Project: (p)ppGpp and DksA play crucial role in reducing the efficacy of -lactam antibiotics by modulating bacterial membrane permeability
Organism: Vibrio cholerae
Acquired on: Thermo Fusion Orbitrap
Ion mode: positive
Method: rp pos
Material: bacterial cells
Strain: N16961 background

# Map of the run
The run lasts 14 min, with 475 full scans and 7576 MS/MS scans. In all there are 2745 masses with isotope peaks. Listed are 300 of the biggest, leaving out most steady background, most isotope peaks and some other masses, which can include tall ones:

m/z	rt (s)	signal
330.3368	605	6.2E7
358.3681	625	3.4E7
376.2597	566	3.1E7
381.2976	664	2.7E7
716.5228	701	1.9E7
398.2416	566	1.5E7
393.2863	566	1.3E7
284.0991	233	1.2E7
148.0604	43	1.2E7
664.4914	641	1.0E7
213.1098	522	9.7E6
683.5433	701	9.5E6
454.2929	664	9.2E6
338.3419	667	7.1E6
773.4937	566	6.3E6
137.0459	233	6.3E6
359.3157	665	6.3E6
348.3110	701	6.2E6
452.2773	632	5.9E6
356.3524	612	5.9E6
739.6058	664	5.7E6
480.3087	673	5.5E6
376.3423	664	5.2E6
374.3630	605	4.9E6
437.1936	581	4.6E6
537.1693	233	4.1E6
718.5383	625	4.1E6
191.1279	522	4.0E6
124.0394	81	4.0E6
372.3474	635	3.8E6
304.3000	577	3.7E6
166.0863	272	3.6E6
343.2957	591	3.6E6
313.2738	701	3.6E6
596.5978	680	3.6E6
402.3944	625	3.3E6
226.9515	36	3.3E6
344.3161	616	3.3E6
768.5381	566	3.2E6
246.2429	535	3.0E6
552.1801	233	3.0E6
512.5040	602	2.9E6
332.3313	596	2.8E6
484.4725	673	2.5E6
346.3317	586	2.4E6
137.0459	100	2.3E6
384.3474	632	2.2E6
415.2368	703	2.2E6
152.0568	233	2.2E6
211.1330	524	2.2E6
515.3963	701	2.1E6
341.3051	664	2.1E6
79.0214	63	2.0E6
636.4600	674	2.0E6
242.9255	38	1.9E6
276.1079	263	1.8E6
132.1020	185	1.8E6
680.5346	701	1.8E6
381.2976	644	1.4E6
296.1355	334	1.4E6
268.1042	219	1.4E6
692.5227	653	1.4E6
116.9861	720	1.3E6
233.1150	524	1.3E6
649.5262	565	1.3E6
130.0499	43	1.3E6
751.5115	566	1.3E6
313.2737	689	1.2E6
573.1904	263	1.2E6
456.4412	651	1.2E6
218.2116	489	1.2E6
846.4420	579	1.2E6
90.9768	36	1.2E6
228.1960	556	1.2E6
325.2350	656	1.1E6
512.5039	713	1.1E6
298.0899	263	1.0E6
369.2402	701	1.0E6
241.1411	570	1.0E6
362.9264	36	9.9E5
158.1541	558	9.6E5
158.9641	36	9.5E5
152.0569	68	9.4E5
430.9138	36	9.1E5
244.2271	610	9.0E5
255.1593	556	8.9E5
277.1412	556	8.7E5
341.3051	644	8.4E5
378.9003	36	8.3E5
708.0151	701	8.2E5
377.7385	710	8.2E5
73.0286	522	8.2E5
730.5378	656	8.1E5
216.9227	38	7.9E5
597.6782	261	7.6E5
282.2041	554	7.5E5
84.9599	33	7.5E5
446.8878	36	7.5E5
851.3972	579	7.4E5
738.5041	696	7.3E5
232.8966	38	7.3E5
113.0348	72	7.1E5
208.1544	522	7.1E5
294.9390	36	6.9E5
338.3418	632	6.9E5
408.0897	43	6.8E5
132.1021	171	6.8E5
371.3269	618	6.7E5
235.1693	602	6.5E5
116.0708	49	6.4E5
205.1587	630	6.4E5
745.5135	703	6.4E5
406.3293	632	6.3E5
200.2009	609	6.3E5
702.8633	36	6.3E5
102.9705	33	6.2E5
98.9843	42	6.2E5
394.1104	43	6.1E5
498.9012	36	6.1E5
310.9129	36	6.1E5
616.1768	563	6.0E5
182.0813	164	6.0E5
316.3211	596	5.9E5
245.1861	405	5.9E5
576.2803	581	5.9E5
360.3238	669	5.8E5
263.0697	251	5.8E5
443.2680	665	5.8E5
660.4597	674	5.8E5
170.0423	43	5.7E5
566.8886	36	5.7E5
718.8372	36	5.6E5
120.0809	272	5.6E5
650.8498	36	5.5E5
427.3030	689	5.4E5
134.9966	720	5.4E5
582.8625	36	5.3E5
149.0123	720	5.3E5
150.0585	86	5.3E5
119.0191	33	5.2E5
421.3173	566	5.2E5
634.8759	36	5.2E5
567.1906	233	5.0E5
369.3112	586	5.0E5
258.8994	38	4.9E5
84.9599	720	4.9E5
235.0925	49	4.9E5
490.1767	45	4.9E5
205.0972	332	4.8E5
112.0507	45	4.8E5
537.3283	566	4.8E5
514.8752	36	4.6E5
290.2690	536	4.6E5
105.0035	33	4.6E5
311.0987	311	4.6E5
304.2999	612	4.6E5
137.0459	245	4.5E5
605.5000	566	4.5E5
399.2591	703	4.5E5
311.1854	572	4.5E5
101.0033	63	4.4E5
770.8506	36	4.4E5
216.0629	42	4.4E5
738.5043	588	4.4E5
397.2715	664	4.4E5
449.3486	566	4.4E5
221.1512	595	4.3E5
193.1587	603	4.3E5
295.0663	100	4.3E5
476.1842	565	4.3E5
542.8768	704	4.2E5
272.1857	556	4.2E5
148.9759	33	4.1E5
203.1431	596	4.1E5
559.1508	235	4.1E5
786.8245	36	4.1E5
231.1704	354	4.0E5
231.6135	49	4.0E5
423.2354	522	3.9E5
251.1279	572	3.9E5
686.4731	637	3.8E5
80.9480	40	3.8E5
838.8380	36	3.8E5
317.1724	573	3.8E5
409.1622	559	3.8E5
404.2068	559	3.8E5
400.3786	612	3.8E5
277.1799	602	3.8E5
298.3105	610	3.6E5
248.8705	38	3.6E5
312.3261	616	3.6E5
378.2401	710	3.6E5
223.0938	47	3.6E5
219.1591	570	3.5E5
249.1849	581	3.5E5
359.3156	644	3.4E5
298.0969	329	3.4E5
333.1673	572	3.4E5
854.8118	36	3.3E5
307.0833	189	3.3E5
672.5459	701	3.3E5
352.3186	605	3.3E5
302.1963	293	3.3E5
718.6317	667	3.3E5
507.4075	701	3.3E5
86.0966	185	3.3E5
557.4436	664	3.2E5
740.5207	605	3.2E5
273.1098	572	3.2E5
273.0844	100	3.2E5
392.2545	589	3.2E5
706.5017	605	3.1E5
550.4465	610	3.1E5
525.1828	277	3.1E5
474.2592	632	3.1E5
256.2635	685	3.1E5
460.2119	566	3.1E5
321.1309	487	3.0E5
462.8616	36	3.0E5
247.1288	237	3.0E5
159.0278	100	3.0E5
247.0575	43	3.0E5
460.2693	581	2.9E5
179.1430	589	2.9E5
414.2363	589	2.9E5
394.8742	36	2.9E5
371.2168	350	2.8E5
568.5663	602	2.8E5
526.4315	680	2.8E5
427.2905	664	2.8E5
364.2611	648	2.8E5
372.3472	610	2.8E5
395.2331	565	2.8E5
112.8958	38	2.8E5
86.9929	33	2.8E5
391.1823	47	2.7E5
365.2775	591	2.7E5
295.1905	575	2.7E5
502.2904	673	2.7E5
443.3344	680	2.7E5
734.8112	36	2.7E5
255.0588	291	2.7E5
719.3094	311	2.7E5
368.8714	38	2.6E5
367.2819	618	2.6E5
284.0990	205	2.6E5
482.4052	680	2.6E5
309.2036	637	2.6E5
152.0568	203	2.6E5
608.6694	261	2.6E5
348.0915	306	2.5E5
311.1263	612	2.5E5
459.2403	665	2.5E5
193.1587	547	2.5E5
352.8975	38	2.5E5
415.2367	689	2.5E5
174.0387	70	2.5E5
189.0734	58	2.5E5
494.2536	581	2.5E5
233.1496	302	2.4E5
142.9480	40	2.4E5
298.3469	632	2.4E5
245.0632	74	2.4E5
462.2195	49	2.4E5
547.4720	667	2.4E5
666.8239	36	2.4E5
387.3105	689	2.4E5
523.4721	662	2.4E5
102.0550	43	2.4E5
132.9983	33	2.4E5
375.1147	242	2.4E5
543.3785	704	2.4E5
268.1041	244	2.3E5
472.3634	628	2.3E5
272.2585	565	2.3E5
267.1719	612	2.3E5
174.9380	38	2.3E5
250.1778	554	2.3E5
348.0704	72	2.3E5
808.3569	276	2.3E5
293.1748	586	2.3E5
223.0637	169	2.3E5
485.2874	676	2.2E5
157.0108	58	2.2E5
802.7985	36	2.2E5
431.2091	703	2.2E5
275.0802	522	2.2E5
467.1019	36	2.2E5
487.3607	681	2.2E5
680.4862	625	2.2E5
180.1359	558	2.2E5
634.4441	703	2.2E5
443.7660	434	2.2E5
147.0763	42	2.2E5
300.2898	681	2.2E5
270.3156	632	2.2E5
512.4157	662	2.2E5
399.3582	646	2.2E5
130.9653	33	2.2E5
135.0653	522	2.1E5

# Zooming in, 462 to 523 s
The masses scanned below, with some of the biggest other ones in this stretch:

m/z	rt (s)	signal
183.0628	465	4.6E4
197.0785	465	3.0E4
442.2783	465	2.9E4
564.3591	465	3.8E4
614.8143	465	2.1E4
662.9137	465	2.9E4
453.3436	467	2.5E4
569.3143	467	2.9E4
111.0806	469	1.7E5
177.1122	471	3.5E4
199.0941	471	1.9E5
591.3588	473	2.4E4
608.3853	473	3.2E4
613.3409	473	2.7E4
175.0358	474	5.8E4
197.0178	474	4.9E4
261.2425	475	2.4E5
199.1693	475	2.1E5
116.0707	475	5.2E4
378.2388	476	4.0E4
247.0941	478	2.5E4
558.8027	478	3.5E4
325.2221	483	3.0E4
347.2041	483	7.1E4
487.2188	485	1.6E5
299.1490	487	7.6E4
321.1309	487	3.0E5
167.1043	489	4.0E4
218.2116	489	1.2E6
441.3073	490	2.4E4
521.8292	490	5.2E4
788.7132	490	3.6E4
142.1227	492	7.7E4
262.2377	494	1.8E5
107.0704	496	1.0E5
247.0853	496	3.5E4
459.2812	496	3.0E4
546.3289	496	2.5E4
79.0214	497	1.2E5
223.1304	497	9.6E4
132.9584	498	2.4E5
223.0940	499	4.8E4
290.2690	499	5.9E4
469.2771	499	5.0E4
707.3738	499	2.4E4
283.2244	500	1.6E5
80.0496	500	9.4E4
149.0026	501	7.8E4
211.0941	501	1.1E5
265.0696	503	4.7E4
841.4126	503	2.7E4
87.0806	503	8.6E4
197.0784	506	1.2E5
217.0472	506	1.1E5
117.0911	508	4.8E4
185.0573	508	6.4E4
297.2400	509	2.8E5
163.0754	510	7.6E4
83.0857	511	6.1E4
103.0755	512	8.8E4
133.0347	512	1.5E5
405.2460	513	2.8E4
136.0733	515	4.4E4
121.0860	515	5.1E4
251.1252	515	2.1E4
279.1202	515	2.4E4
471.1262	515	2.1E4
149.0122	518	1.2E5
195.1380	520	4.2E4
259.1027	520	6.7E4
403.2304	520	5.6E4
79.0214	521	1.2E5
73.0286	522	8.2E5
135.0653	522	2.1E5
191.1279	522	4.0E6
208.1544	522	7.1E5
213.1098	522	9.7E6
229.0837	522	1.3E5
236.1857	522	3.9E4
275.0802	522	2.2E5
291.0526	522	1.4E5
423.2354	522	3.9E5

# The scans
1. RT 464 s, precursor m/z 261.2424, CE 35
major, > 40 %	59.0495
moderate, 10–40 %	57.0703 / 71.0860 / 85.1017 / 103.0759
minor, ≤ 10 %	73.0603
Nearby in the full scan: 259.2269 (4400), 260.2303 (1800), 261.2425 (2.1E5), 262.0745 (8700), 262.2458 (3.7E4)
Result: Likely formula C15H32O3 ([M+H]+, ion C15H33O3+). Likely class: Organooxygen compounds.
Chance of each structure for C15H32O3 [M+H]+: 1-[2-(2-methoxyethoxy)ethoxy]decane, CCCCCCCCCCOCCOCCOC, p=0.45 | other, p=0.55
Fragment ions: 57.0703 C4H9+ | 59.0495 C3H7O+ | 71.0860 C5H11+ | 85.1017 C6H13+ | 103.0759 C5H11O2+

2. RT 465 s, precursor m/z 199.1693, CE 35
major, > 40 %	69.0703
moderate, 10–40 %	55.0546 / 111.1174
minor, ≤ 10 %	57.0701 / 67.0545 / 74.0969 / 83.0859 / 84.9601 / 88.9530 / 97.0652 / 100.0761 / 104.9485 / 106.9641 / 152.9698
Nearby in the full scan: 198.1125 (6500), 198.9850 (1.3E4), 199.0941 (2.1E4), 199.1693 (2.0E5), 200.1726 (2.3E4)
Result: Composition C12H23O2+; not identified further.
Fragment ions: 55.0546 C4H7+ | 57.0701 C4H9+ | 69.0703 C5H9+ | 83.0859 C6H11+ | 111.1174 C8H15+

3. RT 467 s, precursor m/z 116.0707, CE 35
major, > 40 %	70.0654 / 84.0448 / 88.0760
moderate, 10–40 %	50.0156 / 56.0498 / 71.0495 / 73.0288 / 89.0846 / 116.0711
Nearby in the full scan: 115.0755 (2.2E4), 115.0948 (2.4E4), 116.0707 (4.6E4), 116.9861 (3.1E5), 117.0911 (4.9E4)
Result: Composition C5H10NO2+; not identified further.
Fragment ions: 50.0156 C4H2+• | 56.0498 C3H6N+ | 70.0654 C4H8N+ | 71.0495 C4H7O+ | 73.0288 C3H5O2+ | 84.0448 C4H6NO+ | 88.0760 C4H10NO+ | 116.0711 C5H10NO2+ (precursor)

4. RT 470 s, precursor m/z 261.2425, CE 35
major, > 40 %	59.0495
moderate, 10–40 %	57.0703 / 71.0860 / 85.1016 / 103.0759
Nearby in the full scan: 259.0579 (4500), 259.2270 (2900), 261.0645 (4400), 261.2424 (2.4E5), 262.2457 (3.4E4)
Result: Likely formula C15H32O3 ([M+H]+, ion C15H33O3+).
Chance of each structure for C15H32O3 [M+H]+: 1-[2-(2-methoxyethoxy)ethoxy]decane, CCCCCCCCCCOCCOCCOC, p=0.45 | other, p=0.55
Fragment ions: 57.0703 C4H9+ | 59.0495 C3H7O+ | 71.0860 C5H11+ | 85.1016 C6H13+ | 103.0759 C5H11O2+

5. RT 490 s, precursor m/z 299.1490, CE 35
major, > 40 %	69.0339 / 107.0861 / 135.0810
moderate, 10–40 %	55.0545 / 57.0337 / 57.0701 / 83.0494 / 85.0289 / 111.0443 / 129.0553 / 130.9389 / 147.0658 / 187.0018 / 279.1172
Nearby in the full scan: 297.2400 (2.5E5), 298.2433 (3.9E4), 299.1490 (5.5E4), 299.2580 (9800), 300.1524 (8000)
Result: Likely formula C15H22O6 ([M+H]+, ion C15H23O6+).
Chance of each structure for C15H22O6 [M+H]+: Cc1ccc(C2OCC(O)C(C(O)C(O)CO)O2)cc1C, p=0.14 | Cc1ccc(C2OC(CO)C(O)C(C(O)CO)O2)cc1C, p=0.11 | Cc1ccc(C2OCC(O)C(C(O)C(O)CO)O2)c(C)c1, p=0.05 | other, p=0.70
Fragment ions: 55.0545 C4H7+ | 57.0337 C3H5O+ | 57.0701 C4H9+ | 69.0339 C4H5O+ | 83.0494 C5H7O+ | 85.0289 C4H5O2+ | 107.0861 C8H11+ | 111.0443 C6H7O2+ | 129.0553 C6H9O3+ | 135.0810 C9H11O+ | 147.0658 C6H11O4+

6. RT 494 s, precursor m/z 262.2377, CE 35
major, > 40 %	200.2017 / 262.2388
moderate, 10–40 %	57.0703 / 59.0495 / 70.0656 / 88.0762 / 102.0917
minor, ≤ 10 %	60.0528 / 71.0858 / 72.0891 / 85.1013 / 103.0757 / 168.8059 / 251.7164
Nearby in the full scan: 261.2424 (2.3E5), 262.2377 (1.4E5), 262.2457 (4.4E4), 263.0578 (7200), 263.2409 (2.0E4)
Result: Composition C14H32NO3+; not identified further.
Fragment ions: 57.0703 C4H9+ | 59.0495 C3H7O+ | 70.0656 C4H8N+ | 71.0858 C5H11+ | 85.1013 C6H13+ | 88.0762 C4H10NO+ | 102.0917 C5H12NO+ | 103.0757 C5H11O2+ | 200.2017 C12H26NO+ | 262.2388 C14H32NO3+ (precursor)

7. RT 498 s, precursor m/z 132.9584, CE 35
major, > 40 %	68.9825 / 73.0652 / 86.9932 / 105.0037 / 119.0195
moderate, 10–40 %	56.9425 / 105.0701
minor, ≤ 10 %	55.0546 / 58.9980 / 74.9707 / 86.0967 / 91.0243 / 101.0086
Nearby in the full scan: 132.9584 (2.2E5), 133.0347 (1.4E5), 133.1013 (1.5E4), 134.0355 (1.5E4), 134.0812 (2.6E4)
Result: No confident formula. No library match.

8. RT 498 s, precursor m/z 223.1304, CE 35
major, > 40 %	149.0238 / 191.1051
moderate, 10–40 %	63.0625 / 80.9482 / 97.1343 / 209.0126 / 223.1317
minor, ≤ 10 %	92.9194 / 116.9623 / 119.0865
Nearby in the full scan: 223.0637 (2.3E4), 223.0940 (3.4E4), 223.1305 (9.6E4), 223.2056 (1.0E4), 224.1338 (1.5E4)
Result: Losses from the precursor: CH4O to 191.1051. No confident formula. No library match.

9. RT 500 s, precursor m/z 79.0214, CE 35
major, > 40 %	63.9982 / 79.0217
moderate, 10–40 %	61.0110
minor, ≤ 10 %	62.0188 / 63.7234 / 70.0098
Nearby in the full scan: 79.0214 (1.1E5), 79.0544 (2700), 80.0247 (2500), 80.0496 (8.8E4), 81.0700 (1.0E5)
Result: Best structure, with high confidence: Dimethyl sulfoxide, C[S+](C)[O-] (C2H6OS, [M+H]+).
Chance of each structure for C2H6OS [M+H]+: Dimethyl sulfoxide, C[S+](C)[O-], p=0.90 | other, p=0.10
Fragment ions: 61.0110 C2H5S+ | 79.0217 C2H7OS+ (precursor)

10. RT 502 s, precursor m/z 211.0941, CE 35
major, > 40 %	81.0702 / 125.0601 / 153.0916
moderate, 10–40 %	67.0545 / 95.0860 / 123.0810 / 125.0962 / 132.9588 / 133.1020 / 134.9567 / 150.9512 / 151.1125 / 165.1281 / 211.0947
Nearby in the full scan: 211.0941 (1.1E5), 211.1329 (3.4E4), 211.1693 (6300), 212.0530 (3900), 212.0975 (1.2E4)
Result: Best ion formula, uncertain: C9H16NaO4+.
Chance of each structure for C9H16O4 [M+Na]+: Azelaic acid, O=C(O)CCCCCCCC(=O)O, p=0.20 | other, p=0.80
Fragment ions: 67.0545 C5H7+ | 81.0702 C6H9+ | 95.0860 C7H11+ | 123.0810 C8H11O+ | 125.0601 C7H9O2+ | 125.0962 C8H13O+ | 153.0916 C9H13O2+ | 211.0947 C9H16NaO4+ (precursor)

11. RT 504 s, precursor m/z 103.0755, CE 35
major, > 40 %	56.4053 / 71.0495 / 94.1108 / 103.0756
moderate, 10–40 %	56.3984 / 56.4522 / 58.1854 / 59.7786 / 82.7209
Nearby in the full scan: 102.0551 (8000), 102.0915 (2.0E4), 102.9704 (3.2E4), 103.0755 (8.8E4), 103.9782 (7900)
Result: Composition C5H11O2+; not identified further. This scan alone may not settle the call. Much of the strong signal is not assigned to this ion.

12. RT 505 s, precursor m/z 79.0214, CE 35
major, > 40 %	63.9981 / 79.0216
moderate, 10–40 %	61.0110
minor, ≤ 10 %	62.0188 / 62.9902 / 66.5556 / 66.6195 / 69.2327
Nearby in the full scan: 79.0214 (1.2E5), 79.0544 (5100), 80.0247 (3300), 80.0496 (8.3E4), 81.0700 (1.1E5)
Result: Best structure, with high confidence: Dimethyl sulfoxide, C[S+](C)[O-] (C2H6OS, [M+H]+).
Chance of each structure for C2H6OS [M+H]+: Dimethyl sulfoxide, C[S+](C)[O-], p=0.90 | other, p=0.10
Fragment ions: 61.0110 C2H5S+ | 79.0216 C2H7OS+ (precursor)

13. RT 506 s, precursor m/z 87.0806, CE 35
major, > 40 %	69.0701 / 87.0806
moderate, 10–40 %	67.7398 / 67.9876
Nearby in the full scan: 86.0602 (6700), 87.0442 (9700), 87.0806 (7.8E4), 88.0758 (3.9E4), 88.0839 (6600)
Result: Composition C5H11O+; not identified further. This scan alone may not settle the call.
Chance of each structure for C5H10O [M+H]+: Cyclopentanol, OC1CCCC1, p=0.13 | 2-methyl-3-buten-2-ol, C=CC(C)(C)O, p=0.06 | 2-Methyltetrahydrofuran, CC1CCCO1, p=0.03 | other, p=0.78
Fragment ions: 69.0701 C5H9+ | 87.0806 C5H11O+ (precursor)

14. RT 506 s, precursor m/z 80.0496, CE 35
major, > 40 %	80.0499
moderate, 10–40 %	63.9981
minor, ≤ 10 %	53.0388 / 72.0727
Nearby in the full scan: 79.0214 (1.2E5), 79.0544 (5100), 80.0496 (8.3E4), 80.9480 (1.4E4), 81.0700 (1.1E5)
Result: Best ion formula, uncertain: C5H6N+. This scan alone may not settle the call.

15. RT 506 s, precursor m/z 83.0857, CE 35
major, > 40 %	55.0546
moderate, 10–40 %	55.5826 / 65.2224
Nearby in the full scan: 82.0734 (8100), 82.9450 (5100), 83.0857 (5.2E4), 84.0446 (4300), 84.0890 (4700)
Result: Composition C6H11+; not identified further. This scan alone may not settle the call.
Fragment ions: 55.0546 C4H7+

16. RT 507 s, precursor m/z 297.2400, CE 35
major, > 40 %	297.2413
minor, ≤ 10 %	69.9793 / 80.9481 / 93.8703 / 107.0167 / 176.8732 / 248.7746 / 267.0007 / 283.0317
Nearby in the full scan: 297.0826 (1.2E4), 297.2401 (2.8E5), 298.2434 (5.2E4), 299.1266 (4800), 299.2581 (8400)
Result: Reads as siloxane background ion. This scan alone may not settle the call.

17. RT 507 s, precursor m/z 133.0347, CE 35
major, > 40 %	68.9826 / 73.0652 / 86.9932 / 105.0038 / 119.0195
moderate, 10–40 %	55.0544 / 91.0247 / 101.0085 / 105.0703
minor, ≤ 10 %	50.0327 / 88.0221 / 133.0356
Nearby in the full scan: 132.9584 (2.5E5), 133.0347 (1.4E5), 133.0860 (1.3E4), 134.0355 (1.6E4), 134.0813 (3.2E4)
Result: Reads as magnesium adduct ion (MgC3H9O4+). The spectrum may be mixed.

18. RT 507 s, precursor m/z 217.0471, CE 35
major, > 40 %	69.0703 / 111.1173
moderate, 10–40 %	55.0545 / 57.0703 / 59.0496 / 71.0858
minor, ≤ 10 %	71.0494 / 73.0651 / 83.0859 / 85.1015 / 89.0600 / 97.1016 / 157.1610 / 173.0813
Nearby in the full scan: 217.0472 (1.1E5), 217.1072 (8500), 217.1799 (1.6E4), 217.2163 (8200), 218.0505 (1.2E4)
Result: Fragments with one fitting formula: 89.0600 C4H9O2+, 59.0496 C3H7O+, 57.0703 C4H9+, 55.0545 C4H7+. No confident formula. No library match.

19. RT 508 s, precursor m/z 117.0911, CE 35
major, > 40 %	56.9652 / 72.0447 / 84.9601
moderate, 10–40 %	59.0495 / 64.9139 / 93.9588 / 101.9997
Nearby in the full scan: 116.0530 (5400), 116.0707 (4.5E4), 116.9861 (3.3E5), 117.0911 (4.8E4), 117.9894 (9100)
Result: Likely formula C6H12O2 ([M+H]+, ion C6H13O2+). Much of the strong signal is not assigned to this ion. The spectrum may be mixed.

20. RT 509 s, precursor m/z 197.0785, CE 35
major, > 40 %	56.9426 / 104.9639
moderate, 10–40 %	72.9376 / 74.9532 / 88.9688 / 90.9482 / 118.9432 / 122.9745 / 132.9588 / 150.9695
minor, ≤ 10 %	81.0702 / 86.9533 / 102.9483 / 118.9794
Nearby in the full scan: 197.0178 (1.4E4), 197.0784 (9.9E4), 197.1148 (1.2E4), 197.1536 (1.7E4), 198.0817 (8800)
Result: Reads as inorganic or metal-containing ion.

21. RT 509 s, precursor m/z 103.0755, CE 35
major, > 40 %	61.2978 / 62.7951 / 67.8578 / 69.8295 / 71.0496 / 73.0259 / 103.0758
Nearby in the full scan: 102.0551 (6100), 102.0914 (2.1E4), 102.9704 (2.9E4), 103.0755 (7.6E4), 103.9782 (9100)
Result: Composition C5H11O2+; not identified further. This scan alone may not settle the call. Much of the strong signal is not assigned to this ion.

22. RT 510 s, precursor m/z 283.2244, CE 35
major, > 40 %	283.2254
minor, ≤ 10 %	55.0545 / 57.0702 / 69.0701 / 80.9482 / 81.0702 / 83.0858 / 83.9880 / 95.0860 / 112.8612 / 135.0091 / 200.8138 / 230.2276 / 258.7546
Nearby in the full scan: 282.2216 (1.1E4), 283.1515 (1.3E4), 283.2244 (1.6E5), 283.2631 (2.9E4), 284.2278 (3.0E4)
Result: Composition C15H32NaO3+; not identified further. Another ion of the same compound would help confirm this.

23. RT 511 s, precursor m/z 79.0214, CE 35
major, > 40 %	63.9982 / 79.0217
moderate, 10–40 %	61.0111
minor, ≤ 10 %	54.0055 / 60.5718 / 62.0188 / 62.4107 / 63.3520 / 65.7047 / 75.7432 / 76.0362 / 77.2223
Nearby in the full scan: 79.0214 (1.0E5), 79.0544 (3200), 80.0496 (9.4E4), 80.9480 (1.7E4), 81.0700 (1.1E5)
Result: Best structure, with high confidence: Dimethyl sulfoxide, C[S+](C)[O-] (C2H6OS, [M+H]+).
Chance of each structure for C2H6OS [M+H]+: Dimethyl sulfoxide, C[S+](C)[O-], p=0.90 | other, p=0.10
Fragment ions: 61.0111 C2H5S+ | 79.0217 C2H7OS+ (precursor)

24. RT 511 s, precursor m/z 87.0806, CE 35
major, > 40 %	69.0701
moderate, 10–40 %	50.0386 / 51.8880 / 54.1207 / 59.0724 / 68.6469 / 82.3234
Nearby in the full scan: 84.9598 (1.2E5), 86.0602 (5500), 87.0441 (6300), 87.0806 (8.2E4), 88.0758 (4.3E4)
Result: Likely formula C5H10O ([M+H]+, ion C5H11O+). Much of the strong signal is not assigned to this ion.

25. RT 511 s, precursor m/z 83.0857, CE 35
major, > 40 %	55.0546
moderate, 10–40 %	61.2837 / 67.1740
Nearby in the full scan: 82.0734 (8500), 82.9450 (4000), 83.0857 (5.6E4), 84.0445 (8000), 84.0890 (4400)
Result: Composition C6H11+; not identified further. This scan alone may not settle the call.
Fragment ions: 55.0546 C4H7+

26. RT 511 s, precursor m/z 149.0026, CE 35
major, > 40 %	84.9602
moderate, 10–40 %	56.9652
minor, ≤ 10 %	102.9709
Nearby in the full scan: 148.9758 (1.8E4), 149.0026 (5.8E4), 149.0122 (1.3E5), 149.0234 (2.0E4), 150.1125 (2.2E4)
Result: Reads as inorganic or metal-containing ion. The spectrum may be mixed.

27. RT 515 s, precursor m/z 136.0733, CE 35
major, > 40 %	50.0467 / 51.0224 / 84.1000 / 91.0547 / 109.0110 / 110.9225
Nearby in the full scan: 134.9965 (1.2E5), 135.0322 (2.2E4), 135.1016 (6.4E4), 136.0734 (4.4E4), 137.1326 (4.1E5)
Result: Composition C6H11NNaO+; not identified further. Another ion of the same compound would help confirm this.

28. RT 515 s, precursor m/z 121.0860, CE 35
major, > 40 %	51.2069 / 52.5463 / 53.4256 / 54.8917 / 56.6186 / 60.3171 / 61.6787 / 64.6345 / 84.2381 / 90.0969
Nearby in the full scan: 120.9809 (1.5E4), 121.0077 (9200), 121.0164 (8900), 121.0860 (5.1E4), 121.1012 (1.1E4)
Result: Composition C5H13O3+; not identified further. Another ion of the same compound would help confirm this. Much of the strong signal is not assigned to this ion. The spectrum may be mixed.

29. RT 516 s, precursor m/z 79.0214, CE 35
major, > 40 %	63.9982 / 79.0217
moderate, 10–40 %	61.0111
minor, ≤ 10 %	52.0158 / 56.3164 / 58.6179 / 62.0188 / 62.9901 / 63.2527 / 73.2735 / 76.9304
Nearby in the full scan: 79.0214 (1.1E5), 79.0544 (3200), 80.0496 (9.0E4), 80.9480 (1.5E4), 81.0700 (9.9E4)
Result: [M+H]+ of C2H6OS, probably Dimethyl sulfoxide, C[S+](C)[O-]. This scan alone may not settle the call.
Chance of each structure for C2H6OS [M+H]+: Dimethyl sulfoxide, C[S+](C)[O-], p=0.84 | other, p=0.16
Fragment ions: 61.0111 C2H5S+ | 62.9901 CH3OS+ | 79.0217 C2H7OS+ (precursor)

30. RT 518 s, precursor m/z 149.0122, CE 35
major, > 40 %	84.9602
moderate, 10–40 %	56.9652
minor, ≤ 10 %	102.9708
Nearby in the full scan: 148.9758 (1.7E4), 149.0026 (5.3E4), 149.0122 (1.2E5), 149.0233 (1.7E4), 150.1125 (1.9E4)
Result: Reads as calcium adduct ion (CaC3H9O4+).

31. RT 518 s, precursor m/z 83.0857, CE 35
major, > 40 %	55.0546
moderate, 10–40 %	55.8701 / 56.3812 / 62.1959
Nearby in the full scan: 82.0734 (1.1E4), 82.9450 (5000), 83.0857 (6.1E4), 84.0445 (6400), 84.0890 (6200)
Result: Composition C6H11+; not identified further. This scan alone may not settle the call.
Chance of each structure for C6H12O [M+H-H2O]+: 1-hexen-3-ol, C=CC(O)CCC, p=0.14 | 3-Hexen-1-ol, CCC=CCCO, p=0.06 | Cyclohexanol, OC1CCCCC1, p=0.04 | 3-Methyl-1-penten-3-ol, C=CC(C)(O)CC, p=0.04 | other, p=0.72
Fragment ions: 55.0546 C4H7+

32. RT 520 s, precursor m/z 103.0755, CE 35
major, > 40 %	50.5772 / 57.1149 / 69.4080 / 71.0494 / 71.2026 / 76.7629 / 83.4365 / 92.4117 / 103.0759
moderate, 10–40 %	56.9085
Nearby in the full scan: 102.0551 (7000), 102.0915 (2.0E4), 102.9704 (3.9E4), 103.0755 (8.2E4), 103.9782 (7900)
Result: Composition C5H11O2+; not identified further. Much of the strong signal is not assigned to this ion.

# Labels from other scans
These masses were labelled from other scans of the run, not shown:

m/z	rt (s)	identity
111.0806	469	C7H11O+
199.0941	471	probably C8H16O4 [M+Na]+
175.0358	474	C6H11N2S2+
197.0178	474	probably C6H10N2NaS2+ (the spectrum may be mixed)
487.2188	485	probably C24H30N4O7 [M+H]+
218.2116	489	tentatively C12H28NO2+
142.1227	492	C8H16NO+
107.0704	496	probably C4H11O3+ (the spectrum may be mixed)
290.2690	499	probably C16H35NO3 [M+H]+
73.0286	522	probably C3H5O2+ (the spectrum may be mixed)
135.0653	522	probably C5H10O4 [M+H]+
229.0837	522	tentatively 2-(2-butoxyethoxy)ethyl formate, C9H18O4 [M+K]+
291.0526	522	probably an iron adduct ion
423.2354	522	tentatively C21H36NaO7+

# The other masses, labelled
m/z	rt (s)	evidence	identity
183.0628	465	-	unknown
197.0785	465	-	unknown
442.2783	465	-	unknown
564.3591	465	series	likely a PEG-type polymer or detergent, one of a series 44.026 Da apart in neutral mass
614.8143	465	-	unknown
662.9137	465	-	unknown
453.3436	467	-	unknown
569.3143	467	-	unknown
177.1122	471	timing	probably [M+H]+ of the molecule that gives 199.0941 (C8H16O4)
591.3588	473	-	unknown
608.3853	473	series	likely a PEG-type polymer or detergent, one of a series 44.026 Da apart in neutral mass
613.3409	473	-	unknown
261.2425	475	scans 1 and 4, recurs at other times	probably C15H32O3 [M+H]+ (perhaps background, or a peak's tail)
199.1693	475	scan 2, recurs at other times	C12H23O2+ (perhaps background, or a peak's tail)
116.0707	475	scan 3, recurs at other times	C5H10NO2+ (perhaps background, or a peak's tail)
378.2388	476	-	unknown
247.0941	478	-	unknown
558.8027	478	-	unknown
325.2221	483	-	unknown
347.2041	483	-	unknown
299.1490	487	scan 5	probably C15H22O6 [M+H]+
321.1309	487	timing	probably [M+Na]+ of the molecule that gives 299.1490 (C15H22O6)
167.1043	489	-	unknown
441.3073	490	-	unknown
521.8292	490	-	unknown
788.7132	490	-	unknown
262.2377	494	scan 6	C14H32NO3+
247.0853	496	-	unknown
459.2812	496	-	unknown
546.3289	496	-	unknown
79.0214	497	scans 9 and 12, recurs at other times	Dimethyl sulfoxide, C2H6OS [M+H]+, usually a lab contaminant (perhaps background, or a peak's tail)
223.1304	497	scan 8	unknown
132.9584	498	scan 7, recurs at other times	unknown (perhaps background, or a peak's tail)
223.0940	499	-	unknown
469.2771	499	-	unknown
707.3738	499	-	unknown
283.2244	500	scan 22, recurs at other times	probably C15H32NaO3+ (perhaps background, or a peak's tail)
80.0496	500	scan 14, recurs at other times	tentatively C5H6N+ (perhaps background, or a peak's tail)
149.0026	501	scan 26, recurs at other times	probably an inorganic or metal-containing ion (perhaps background, or a peak's tail)
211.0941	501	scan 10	tentatively C9H16NaO4+
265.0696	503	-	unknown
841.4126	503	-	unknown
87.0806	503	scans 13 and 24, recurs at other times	probably C5H10O [M+H]+ (the spectrum may be mixed) (perhaps background, or a peak's tail)
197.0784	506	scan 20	probably an inorganic or metal-containing ion
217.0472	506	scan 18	unknown
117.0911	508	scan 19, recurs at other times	probably C6H12O2 [M+H]+ (the spectrum may be mixed) (perhaps background, or a peak's tail)
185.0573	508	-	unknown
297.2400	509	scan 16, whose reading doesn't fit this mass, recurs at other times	unknown (perhaps background, or a peak's tail)
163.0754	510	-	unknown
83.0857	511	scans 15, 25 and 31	probably C6H11+
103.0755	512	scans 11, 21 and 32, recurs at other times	probably C5H11O2+ (the spectrum may be mixed) (perhaps background, or a peak's tail)
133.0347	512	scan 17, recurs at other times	probably a magnesium adduct ion (perhaps background, or a peak's tail)
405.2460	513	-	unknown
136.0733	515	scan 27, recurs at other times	probably C6H11NNaO+ (perhaps background, or a peak's tail)
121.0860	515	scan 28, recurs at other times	probably C5H13O3+ (the spectrum may be mixed) (perhaps background, or a peak's tail)
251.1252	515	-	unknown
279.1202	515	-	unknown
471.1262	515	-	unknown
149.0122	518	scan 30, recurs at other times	probably a calcium adduct ion (perhaps background, or a peak's tail)
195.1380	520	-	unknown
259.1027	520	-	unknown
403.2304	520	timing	probably [2M+Na]+ of the molecule that gives 229.0837 (tentatively 2-(2-butoxyethoxy)ethyl formate)
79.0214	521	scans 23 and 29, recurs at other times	Dimethyl sulfoxide, C2H6OS [M+H]+, usually a lab contaminant (perhaps background, or a peak's tail)
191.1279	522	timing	probably [M+H]+ of the molecule that gives 229.0837 (tentatively 2-(2-butoxyethoxy)ethyl formate)
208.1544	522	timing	probably [M+NH4]+ of the molecule that gives 229.0837 (tentatively 2-(2-butoxyethoxy)ethyl formate)
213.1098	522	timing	probably [M+Na]+ of the molecule that gives 229.0837 (tentatively 2-(2-butoxyethoxy)ethyl formate)
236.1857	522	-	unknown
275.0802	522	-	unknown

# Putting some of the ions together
- At 471 s, 2 masses probably come from one molecule, C8H16O4: 199.0941 [M+Na]+ and 177.1122 [M+H]+.
- At 487 s, 2 masses probably come from one molecule, C15H22O6: 299.1490 [M+H]+ and 321.1309 [M+Na]+.
- At 522 s, 5 masses probably come from one molecule, tentatively 2-(2-butoxyethoxy)ethyl formate (C9H18O4): 229.0837 [M+K]+, 191.1279 [M+H]+, 213.1098 [M+Na]+, 208.1544 [M+NH4]+ and 403.2304 [2M+Na]+.